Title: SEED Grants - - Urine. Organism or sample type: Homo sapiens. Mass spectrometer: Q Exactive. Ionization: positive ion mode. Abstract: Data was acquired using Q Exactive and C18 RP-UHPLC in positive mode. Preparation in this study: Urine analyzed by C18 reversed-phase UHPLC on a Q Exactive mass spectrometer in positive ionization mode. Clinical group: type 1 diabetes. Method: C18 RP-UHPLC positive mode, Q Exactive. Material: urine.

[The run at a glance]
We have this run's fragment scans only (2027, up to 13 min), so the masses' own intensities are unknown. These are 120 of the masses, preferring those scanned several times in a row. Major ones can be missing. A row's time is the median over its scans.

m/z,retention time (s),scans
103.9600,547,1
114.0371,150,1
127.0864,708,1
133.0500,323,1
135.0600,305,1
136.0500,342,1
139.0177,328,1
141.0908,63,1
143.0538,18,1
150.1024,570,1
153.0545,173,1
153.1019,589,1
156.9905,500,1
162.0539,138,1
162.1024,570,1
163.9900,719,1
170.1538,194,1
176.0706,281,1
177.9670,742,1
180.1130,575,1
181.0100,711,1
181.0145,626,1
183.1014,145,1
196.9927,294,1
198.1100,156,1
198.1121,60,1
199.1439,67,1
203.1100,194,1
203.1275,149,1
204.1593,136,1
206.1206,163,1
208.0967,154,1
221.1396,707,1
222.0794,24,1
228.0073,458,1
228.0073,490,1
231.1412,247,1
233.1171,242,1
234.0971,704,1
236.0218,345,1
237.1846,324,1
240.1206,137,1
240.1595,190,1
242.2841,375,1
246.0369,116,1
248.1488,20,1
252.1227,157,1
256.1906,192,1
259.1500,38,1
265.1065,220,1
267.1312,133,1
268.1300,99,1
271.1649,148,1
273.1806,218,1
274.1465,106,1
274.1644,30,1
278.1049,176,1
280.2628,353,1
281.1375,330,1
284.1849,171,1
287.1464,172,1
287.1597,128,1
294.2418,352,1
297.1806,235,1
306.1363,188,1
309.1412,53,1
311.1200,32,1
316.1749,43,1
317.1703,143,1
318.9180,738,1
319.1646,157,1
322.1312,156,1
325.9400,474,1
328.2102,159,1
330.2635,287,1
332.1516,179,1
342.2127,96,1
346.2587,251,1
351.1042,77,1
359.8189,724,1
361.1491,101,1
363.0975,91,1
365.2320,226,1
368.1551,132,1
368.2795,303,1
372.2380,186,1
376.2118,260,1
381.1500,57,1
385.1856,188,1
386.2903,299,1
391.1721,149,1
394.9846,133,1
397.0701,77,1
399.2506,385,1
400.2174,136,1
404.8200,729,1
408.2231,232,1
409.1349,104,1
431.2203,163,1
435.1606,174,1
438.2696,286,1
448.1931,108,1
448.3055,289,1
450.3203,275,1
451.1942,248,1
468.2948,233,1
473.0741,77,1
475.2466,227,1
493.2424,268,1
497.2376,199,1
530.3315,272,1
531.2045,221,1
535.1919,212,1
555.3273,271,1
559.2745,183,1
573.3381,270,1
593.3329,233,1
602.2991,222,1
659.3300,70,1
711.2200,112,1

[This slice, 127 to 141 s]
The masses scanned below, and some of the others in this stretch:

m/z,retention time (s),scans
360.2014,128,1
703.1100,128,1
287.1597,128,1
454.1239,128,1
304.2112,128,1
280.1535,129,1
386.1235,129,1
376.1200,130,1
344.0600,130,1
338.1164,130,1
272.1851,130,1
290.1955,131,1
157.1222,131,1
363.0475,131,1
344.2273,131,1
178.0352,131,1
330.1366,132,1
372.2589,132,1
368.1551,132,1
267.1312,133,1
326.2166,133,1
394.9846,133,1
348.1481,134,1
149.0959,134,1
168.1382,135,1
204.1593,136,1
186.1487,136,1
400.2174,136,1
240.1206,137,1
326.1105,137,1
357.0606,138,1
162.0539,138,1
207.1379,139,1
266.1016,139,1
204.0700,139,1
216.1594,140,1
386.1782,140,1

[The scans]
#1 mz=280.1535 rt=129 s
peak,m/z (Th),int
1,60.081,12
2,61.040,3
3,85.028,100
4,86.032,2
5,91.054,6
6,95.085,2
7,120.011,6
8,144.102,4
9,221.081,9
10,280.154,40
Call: Putatively Phenylacetyl-carnitine (C15H22NO4, [M]+): C[N+](C)(C)CC(CC(=O)O)OC(=O)Cc1ccccc1.
Annotated peaks: 60.081 C3H10N+ protonated trimethylamine | 85.028 C4H5O2+ acylcarnitine marker | 91.054 C7H7+ benzyl/tropylium | 144.102 C7H14NO2+ (C8H8O2 lost) | 221.081 C12H13O4+ (*CC(CC(=O)O)OC(=O)Cc1ccccc1) | 280.154 precursor

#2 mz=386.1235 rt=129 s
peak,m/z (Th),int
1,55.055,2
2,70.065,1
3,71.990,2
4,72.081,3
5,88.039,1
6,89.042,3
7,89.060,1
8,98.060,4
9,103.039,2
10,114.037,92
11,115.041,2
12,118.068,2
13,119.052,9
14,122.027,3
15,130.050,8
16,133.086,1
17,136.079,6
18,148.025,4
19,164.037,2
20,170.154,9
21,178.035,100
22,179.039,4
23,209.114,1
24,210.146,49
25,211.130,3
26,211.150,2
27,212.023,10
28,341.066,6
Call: Fragments with one fitting formula: 170.154 C10H20NO+, 130.050 C5H8NO3+. Candidate ion formulas, none certain: C15H25NNaO7S+, score 0.14. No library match.

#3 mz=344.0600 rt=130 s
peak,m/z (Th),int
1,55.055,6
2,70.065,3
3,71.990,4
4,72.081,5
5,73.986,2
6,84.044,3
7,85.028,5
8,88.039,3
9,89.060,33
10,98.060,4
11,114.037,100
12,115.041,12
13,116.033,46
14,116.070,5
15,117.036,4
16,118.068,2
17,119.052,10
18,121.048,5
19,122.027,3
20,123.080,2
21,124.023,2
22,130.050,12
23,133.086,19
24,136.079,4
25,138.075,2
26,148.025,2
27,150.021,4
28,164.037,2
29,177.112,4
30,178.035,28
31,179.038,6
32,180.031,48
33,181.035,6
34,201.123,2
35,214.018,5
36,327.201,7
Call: Best ion formula, uncertain: C12H19NNaO5S2+. Another ion of the same compound would help confirm this.
Annotated peaks: 55.055 C4H7+ | 71.990 C2H2NS+ | 72.081 C4H10N+ | 85.028 C4H5O2+ | 89.060 C4H9O2+ | 98.060 C5H8NO+ | 114.037 C5H8NS+ | 116.070 C5H10NO2+ | 119.052 C5H11OS+ | 130.050 C5H8NO3+ | 133.086 C6H13O3+ | 177.112 C8H17O4+ (C4H2NNaOS2 lost) | 178.035 C6H12NOS2+ (C6H7NaO4 lost)

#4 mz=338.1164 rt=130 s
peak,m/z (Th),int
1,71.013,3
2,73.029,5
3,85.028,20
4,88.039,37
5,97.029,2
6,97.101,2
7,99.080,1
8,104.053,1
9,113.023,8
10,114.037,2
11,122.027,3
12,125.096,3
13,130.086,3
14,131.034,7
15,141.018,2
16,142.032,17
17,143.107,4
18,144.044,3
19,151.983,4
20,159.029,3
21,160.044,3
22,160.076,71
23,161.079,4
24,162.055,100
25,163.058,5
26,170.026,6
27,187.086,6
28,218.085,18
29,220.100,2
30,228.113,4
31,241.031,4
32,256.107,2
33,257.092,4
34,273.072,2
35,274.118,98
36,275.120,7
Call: Best ion formula, uncertain: C15H20N3O4S+.
Annotated peaks: 73.029 C3H5O2+ | 85.028 C4H5O2+ | 88.039 C3H6NO2+ | 113.023 C5H5O3+ | 131.034 C5H7O4+ | 142.032 C6H8NOS+ (C9H12N2O3 lost) | 143.107 C8H15O2+ (C7H5N3O2S lost) | 160.076 C10H10NO+ (C5H10N2O3S lost) | 162.055 C9H8NO2+ (C6H12N2O2S lost) | 170.026 C7H8NO2S+ (C8H12N2O2 lost) | 187.086 C11H11N2O+ (C4H9NO3S lost) | 218.085 C9H16NO3S+ (C6H4N2O lost) | 228.113 C13H14N3O+ (C2H6O3S lost) | 274.118 C14H16N3O3+ (CH4OS lost)

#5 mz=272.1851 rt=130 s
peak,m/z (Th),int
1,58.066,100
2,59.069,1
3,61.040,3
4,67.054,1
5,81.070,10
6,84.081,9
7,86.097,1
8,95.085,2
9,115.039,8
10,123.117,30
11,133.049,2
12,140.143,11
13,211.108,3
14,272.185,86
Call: The ion is C14H26NO4+.
Annotated peaks: 58.066 C3H8N+ | 81.070 C6H9+ (C8H17NO4 lost) | 84.081 C5H10N+ (C9H16O4 lost) | 115.039 C5H7O3+ (C9H19NO lost) | 123.117 C9H15+ (C5H11NO4 lost) | 140.143 C9H18N+ (C5H8O4 lost) | 272.185 precursor

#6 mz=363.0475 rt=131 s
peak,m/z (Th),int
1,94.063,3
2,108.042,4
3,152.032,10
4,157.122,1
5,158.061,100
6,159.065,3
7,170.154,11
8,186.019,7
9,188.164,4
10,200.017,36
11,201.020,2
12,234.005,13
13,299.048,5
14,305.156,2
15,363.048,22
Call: [M+Na]+ of C11H20N2O4S3, probably Thujan-3-ol, CC(=O)NC(CSC(S)=NCCCC[S+](C)[O-])C(=O)O. Likely class: Carboxylic acids and derivatives.
Annotated peaks: 152.032 C5H7NNaO3+ | 170.154 C10H20NO+ (CNNaO3S3 lost) | 200.017 C6H11NNaOS2+ (C5H9NO3S lost) | 234.005 C6H13NNaOS3+ (C5H7NO3 lost) | 299.048 C10H16N2NaO3S2+ (CH4OS lost) | 363.048 precursor
Ranked candidates for C11H20N2O4S3 [M+Na]+: Thujan-3-ol, CC(=O)NC(CSC(S)=NCCCC[S+](C)[O-])C(=O)O: 74% | none of these: 26%

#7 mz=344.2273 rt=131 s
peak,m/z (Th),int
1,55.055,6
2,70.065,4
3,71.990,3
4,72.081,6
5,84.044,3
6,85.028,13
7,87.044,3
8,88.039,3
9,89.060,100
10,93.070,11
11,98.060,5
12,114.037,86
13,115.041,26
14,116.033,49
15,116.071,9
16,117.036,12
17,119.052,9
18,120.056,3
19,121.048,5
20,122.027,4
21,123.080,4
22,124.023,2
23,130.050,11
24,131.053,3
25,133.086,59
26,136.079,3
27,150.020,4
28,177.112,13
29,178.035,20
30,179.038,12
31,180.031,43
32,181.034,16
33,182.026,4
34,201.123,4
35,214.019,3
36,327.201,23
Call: Best structure, with high confidence: heptaethylene glycol, OCCOCCOCCOCCOCCOCCOCCO (C14H30O8, [M+NH4]+).

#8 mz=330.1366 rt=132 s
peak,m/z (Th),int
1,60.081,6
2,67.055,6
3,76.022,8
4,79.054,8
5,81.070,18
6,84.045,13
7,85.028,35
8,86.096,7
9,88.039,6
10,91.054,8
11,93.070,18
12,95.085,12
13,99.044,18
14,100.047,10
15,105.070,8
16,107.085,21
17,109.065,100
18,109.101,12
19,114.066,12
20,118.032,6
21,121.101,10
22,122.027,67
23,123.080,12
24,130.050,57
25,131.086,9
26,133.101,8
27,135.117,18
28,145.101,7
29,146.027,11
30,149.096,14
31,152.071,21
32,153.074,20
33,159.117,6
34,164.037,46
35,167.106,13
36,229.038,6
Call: Ion C15H24NO5S+, likely [M+H]+ of C15H23NO5S; structure open.
Annotated peaks: 60.081 C3H10N+ | 67.055 C5H7+ | 76.022 C2H6NS+ | 79.054 C6H7+ | 81.070 C6H9+ | 84.045 C4H6NO+ | 85.028 C4H5O2+ | 86.096 C5H12N+ | 88.039 C3H6NO2+ | 91.054 C7H7+ | 93.070 C7H9+ | 95.085 C7H11+ | 99.044 C5H7O2+ | 105.070 C8H9+ | 107.085 C8H11+ | 109.065 C7H9O+ | 109.101 C8H13+ | 118.032 C4H8NOS+ | 121.101 C9H13+ | 122.027 C3H8NO2S+ | 123.080 C8H11O+ | 130.050 C5H8NO3+ | 131.086 C10H11+ (C5H13NO5S lost) | 133.101 C10H13+ (C5H11NO5S lost) | 135.117 C10H15+ (C5H9NO5S lost) | 145.101 C11H13+ (C4H11NO5S lost) | 146.027 C5H8NO2S+ (C10H16O3 lost) | 149.096 C10H13O+ (C5H11NO4S lost) | 152.071 C8H10NO2+ (C7H14O3S lost) | 159.117 C12H15+ (C3H9NO5S lost) | 164.037 C5H10NO3S+ (C10H14O2 lost) | 167.106 C10H15O2+ (C5H9NO3S lost)

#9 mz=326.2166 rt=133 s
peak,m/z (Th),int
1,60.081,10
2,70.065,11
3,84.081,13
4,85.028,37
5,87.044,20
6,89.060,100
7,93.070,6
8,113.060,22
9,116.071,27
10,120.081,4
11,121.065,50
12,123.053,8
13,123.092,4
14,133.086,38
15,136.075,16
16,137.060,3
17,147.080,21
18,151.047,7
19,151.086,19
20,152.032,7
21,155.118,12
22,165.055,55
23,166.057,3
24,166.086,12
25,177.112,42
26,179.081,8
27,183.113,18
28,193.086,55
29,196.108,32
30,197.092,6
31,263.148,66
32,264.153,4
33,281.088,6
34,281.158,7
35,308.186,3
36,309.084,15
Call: Best ion formula, uncertain: C14H32NO7+. Another ion of the same compound would help confirm this.
Annotated peaks: 60.081 C3H10N+ | 70.065 C4H8N+ | 84.081 C5H10N+ | 85.028 C4H5O2+ | 87.044 C4H7O2+ | 89.060 C4H9O2+ | 93.070 C7H9+ | 113.060 C6H9O2+ | 116.071 C5H10NO2+ | 121.065 C8H9O+ | 133.086 C6H13O3+ (C8H19NO4 lost) | 136.075 C8H10NO+ | 147.080 C10H11O+ | 165.055 C9H9O3+ | 166.086 C9H12NO2+ | 177.112 C8H17O4+ (C6H15NO3 lost) | 263.148 C12H23O6+

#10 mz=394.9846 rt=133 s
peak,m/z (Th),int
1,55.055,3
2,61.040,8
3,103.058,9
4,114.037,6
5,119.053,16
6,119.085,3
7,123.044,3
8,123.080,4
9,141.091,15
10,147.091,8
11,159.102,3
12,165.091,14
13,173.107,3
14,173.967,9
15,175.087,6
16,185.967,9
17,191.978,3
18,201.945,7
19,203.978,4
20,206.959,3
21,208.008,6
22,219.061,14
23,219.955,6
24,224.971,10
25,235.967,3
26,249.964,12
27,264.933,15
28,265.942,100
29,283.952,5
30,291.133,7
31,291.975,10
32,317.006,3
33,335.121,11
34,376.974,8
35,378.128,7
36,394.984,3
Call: Losses from the precursor: C5H7NO3 to 265.942. Fragments with one fitting formula: 147.091 C9H11N2+, 141.091 C8H13O2+. Formula: undetermined. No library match.

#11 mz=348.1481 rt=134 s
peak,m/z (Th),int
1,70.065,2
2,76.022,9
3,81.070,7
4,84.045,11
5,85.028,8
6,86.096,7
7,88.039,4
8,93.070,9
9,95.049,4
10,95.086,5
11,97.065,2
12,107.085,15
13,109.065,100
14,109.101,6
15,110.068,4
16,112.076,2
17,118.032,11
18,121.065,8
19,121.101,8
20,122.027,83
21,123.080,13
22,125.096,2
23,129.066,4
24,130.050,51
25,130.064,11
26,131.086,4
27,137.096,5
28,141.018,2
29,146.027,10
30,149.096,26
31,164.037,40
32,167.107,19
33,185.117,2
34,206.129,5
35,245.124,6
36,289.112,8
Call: Fragments with one fitting formula: 149.096 C10H13O+, 137.096 C9H13O+, 130.064 C9H8N+, 130.050 C5H8NO3+, 123.080 C8H11O+, 121.101 C9H13+, 121.065 C8H9O+, 109.101 C8H13+, 109.065 C7H9O+, 107.085 C8H11+, 93.070 C7H9+, 86.096 C5H12N+, 85.028 C4H5O2+, 84.045 C4H6NO+, 81.070 C6H9+. Candidate ion formulas, none certain: C15H26NO6S+, score 0.48. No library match.

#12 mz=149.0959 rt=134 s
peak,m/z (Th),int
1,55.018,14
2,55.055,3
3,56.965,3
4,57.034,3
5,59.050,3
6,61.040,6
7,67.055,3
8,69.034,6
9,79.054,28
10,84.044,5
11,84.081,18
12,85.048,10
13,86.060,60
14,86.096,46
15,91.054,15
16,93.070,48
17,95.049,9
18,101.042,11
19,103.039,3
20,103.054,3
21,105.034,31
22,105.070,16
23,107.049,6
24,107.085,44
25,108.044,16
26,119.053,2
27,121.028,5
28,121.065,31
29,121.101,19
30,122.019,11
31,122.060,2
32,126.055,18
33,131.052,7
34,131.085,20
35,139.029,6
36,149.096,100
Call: Losses from the precursor: H2O to 131.085, CO to 121.101, C2H4 to 121.065, C2H2O to 107.085. Fragments with one fitting formula: 131.085 C10H11+, 121.101 C9H13+, 121.065 C8H9O+, 107.085 C8H11+, 107.049 C7H7O+, 105.070 C8H9+, 95.049 C6H7O+, 93.070 C7H9+, 91.054 C7H7+, 86.096 C5H12N+, 79.054 C6H7+, 69.034 C4H5O+, 55.055 C4H7+, 55.018 C3H3O+. Commonly read as 91.054 (benzyl or tropylium), 86.096 (leucine or isoleucine immonium), though other structures fit. Formula: undetermined. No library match.

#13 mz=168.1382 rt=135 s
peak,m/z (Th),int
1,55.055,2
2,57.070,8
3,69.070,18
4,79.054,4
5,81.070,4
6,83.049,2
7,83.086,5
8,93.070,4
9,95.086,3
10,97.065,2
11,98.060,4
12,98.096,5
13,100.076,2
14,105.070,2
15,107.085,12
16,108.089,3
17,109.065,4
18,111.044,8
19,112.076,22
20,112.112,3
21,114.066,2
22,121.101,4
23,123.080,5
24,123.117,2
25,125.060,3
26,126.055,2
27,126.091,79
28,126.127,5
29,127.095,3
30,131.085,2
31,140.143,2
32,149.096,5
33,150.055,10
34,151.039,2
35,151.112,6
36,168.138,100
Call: Ion C10H18NO+, likely [M+H]+ of C10H17NO; structure open.
Annotated peaks: 57.070 C4H9+ (C6H9NO lost) | 69.070 C5H9+ (C5H9NO lost) | 79.054 C6H7+ (C4H11NO lost) | 81.070 C6H9+ (C4H9NO lost) | 83.086 C6H11+ (C4H7NO lost) | 93.070 C7H9+ (C3H9NO lost) | 98.060 C5H8NO+ (C5H10 lost) | 98.096 C6H12N+ (C4H6O lost) | 107.085 C8H11+ (C2H7NO lost) | 109.065 C7H9O+ (C3H9N lost) | 112.076 C6H10NO+ (C4H8 lost) | 121.101 C9H13+ (CH5NO lost) | 123.080 C8H11O+ (C2H7N lost) | 126.091 C7H12NO+ (C3H6 lost) | 126.127 C8H16N+ (C2H2O lost) | 151.112 C10H15O+ (NH3 lost) | 168.138 precursor

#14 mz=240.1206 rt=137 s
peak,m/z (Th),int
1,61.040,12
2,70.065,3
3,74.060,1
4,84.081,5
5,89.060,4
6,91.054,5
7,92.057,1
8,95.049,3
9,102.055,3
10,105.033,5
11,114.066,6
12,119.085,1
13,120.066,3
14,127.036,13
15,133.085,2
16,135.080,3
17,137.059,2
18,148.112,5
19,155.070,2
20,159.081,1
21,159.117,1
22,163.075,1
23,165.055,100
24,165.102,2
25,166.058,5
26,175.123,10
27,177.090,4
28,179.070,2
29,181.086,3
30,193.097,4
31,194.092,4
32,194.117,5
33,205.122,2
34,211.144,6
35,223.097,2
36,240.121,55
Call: Best ion formula, uncertain: C10H19NNaO4+. Another ion of the same compound would help confirm this.

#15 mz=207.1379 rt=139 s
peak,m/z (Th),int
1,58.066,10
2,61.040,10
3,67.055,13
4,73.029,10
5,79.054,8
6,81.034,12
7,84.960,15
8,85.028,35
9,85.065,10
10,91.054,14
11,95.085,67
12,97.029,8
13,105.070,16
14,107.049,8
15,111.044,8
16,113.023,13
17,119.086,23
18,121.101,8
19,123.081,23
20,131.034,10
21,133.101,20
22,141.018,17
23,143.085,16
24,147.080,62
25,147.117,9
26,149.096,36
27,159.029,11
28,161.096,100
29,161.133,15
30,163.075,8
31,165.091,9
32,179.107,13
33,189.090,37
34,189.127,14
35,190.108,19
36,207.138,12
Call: The ion is C13H19O2+. A better scan would help confirm this.
Annotated peaks: 67.055 C5H7+ (C8H12O2 lost) | 73.029 C3H5O2+ (C10H14 lost) | 79.054 C6H7+ (C7H12O2 lost) | 81.034 C5H5O+ (C8H14O lost) | 85.028 C4H5O2+ (C9H14 lost) | 85.065 C5H9O+ (C8H10O lost) | 91.054 C7H7+ (C6H12O2 lost) | 95.085 C7H11+ (C6H8O2 lost) | 97.029 C5H5O2+ (C8H14 lost) | 105.070 C8H9+ (C5H10O2 lost) | 107.049 C7H7O+ (C6H12O lost) | 111.044 C6H7O2+ (C7H12 lost) | 119.086 C9H11+ (C4H8O2 lost) | 121.101 C9H13+ (C4H6O2 lost) | 123.081 C8H11O+ (C5H8O lost) | 133.101 C10H13+ (C3H6O2 lost) | 143.085 C11H11+ | 147.080 C10H11O+ (C3H8O lost) | 147.117 C11H15+ (C2H4O2 lost) | 149.096 C10H13O+ (C3H6O lost) | 161.096 C11H13O+ (C2H6O lost) | 161.133 C12H17+ (CH2O2 lost) | 163.075 C10H11O2+ (C3H8 lost) | 165.091 C10H13O2+ (C3H6 lost) | 179.107 C11H15O2+ (C2H4 lost) | 189.127 C13H17O+ (H2O lost) | 207.138 precursor

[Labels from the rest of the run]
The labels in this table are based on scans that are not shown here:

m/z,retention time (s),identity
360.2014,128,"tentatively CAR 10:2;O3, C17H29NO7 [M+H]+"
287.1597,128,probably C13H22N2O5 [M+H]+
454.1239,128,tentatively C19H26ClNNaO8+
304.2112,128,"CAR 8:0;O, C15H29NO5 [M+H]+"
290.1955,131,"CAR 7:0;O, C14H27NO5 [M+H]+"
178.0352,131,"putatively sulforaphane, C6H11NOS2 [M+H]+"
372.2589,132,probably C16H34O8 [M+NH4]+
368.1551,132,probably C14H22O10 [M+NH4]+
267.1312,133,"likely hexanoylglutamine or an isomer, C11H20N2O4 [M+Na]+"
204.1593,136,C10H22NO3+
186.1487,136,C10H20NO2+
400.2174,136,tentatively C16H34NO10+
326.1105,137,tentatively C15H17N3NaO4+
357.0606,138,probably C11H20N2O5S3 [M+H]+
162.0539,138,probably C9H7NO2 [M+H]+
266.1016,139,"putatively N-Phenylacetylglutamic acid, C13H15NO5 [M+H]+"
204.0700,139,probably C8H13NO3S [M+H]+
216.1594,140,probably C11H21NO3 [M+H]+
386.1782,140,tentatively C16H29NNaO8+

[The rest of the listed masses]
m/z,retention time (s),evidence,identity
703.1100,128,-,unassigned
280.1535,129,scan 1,"putatively Phenylacetyl-carnitine, C15H22NO4 [M]+"
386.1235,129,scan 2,unassigned
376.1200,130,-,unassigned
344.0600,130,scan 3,tentatively C12H19NNaO5S2+
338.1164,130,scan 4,tentatively C15H20N3O4S+
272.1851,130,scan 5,C14H26NO4+
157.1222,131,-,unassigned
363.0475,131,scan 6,"likely Thujan-3-ol, C11H20N2O4S3 [M+Na]+"
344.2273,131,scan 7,"likely heptaethylene glycol, C14H30O8 [M+NH4]+, usually a lab contaminant"
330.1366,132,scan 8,probably C15H23NO5S [M+H]+
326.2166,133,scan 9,tentatively C14H32NO7+
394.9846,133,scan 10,unassigned
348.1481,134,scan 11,unassigned
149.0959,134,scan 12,unassigned
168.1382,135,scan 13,probably C10H17NO [M+H]+
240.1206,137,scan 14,tentatively C10H19NNaO4+
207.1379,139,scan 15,probably C13H19O2+